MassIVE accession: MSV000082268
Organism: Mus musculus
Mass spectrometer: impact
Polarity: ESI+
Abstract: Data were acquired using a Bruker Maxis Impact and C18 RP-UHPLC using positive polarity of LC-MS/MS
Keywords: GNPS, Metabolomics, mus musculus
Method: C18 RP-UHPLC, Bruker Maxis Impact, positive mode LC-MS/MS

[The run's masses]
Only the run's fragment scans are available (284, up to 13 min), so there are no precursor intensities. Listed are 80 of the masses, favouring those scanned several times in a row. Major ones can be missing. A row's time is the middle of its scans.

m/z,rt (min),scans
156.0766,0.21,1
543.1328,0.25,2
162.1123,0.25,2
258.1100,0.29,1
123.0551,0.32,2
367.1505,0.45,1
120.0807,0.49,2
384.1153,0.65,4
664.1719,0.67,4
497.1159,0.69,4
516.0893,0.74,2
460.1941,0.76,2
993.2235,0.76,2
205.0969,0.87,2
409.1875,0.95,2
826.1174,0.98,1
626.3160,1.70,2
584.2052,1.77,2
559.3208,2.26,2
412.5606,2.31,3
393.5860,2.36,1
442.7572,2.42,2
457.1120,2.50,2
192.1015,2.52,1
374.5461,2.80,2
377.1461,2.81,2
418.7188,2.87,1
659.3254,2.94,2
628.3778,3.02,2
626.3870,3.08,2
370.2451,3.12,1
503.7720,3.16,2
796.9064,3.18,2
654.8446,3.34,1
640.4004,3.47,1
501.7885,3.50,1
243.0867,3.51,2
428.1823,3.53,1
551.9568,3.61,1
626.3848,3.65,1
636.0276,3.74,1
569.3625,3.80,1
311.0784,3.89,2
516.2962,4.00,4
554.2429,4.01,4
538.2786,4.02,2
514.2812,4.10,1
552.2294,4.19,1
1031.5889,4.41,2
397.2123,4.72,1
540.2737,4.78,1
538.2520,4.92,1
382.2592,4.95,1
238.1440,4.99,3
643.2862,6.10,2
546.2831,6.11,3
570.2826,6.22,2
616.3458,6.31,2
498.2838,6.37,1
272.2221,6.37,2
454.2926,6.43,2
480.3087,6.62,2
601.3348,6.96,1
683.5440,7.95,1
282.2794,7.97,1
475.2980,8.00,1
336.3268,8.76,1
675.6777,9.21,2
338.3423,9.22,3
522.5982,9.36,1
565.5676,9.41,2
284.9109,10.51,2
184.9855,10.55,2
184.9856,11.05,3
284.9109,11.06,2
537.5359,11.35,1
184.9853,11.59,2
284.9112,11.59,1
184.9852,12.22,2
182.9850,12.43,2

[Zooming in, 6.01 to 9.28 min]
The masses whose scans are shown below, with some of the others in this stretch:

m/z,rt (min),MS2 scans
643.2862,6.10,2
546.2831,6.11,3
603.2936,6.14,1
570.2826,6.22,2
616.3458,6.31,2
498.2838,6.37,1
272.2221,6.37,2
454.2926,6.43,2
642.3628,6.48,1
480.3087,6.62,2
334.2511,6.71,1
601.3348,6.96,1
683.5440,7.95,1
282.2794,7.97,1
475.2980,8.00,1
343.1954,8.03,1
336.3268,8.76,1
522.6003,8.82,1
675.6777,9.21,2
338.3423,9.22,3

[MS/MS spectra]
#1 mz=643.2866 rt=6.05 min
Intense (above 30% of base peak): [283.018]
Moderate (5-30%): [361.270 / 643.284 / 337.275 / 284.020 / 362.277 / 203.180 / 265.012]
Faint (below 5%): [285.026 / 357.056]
Lipid LPI 20:4 (C29H49O12P, [M+Na]+); chains and positions are not fixed. (p = 0.91).
Peak formulas, by exact mass: 643.284 C29H49NaO12P+ precursor; 337.275 C21H37O3+; 283.018 C6H13NaO9P+; 203.180 C15H23+

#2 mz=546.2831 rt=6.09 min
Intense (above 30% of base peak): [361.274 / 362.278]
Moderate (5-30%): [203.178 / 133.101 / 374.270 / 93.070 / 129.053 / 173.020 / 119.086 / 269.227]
The ion is C26H45NO9P+. (p = 0.99).
Peak formulas, by exact mass: 374.270 C23H36NO3+; 361.274 C23H37O3+; 269.227 C20H29+; 203.178 C15H23+; 173.020 C3H10O6P+; 133.101 C10H13+; 129.053 C6H9O3+; 119.086 C9H11+; 93.070 C7H9+

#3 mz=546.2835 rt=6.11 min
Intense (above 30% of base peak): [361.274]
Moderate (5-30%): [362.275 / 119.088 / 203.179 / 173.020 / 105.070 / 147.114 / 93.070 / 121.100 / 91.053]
The ion is C26H45NO9P+. (p = 0.99).
Peak formulas, by exact mass: 361.274 C23H37O3+; 203.179 C15H23+; 173.020 C3H10O6P+; 121.100 C9H13+; 105.070 C8H9+; 93.070 C7H9+; 91.053 C7H7+

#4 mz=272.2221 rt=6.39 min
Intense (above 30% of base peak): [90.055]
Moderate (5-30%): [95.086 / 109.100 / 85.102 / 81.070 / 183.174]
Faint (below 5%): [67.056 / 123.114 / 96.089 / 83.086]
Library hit: CCCCCCCCCCCC(=O)NC(C)C(=O)O; C15H29NO3; [M+H]+. Alternative with the same formula: N-Dodecanoyl-N-methylglycine.
Peak formulas, by exact mass: 183.174 C12H23O+ (C3H7NO2 lost); 109.100 C8H13+; 95.086 C7H11+; 90.055 C3H8NO2+; 85.102 C6H13+; 83.086 C6H11+; 81.070 C6H9+

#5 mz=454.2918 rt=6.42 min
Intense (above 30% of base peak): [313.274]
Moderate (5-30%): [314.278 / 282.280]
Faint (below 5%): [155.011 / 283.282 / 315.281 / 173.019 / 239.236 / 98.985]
Level 3: LPE 16:0 | C21H44NO7P | [M+H]+. The spectrum gives chain length, not branching or attachment site.
Peak formulas, by exact mass: 313.274 C19H37O3+; 282.280 C18H36NO+

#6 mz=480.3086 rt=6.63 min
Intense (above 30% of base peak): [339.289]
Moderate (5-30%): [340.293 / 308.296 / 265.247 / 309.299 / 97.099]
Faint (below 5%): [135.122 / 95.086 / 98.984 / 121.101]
lysophosphatidylethanolamine; LPE 18:1; C23H46NO7P; [M+H]+.
Peak formulas, by exact mass: 339.289 C21H39O3+; 308.296 C20H38NO+

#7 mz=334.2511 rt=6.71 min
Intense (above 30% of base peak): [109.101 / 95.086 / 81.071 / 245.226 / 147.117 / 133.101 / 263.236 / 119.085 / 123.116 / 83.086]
Ranked ion formulas (unconfirmed): C24H32N+, score 0.33. Fragments with one fitting formula: 147.117 C11H15+, 95.086 C7H11+, 83.086 C6H11+, 81.071 C6H9+.

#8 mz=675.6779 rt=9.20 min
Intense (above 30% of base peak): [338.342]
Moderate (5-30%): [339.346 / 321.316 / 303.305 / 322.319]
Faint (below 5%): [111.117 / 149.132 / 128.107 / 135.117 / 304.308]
The ion is C44H87N2O2+. (p = 0.99). Likely class: Fatty Acyls.
Peak formulas, by exact mass: 338.342 C22H44NO+; 321.316 C22H41O+; 303.305 C22H39+

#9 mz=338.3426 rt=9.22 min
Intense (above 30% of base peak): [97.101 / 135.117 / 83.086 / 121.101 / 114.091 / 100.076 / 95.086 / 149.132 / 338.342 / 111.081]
FA 22:1 amide, C22H43NO, [M+H]+ (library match).
Peak formulas, by exact mass: 338.342 C22H44NO+ precursor; 149.132 C11H17+; 135.117 C10H15+; 121.101 C9H13+; 114.091 C6H12NO+; 111.081 C7H11O+; 100.076 C5H10NO+; 97.101 C7H13+; 95.086 C7H11+; 83.086 C6H11+

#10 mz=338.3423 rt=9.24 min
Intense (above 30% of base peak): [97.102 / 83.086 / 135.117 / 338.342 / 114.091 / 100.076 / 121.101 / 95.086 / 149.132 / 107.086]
The ion is C22H44NO+. (p = 1.00). Likely class: Fatty Acyls.
Peak formulas, by exact mass: 338.342 C22H44NO+ precursor; 149.132 C11H17+; 135.117 C10H15+; 121.101 C9H13+; 114.091 C6H12NO+; 107.086 C8H11+; 100.076 C5H10NO+; 97.102 C7H13+; 95.086 C7H11+; 83.086 C6H11+

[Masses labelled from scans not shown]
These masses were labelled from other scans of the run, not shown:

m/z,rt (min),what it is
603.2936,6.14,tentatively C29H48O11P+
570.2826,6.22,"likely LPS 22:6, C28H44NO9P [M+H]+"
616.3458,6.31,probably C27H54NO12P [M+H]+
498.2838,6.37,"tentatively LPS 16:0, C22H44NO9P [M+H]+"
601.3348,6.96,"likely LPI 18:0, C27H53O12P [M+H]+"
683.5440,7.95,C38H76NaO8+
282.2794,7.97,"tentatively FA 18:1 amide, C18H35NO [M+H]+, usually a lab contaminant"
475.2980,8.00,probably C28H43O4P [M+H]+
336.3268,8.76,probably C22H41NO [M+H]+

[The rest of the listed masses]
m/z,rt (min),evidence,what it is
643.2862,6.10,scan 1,"LPI 20:4, C29H49O12P [M+Na]+"
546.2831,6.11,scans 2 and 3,C26H45NO9P+
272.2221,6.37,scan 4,"putatively CCCCCCCCCCCC(=O)NC(C)C(=O)O or an isomer, C15H29NO3 [M+H]+"
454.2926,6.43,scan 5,"LPE 16:0, C21H44NO7P [M+H]+"
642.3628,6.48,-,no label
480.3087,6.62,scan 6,"LPE 18:1, C23H46NO7P [M+H]+"
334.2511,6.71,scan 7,no label
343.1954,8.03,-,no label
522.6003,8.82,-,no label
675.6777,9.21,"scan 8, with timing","probably [2M+H]+ of the molecule that gives 338.3423 (putatively FA 22:1 amide), usually a lab contaminant"
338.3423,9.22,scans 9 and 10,"putatively FA 22:1 amide, C22H43NO [M+H]+, usually a lab contaminant"

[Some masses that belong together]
- At 9.22 min, 2 masses probably come from one molecule, putatively FA 22:1 amide (C22H43NO), usually a lab contaminant: 338.3423 [M+H]+ and 675.6777 [2M+H]+.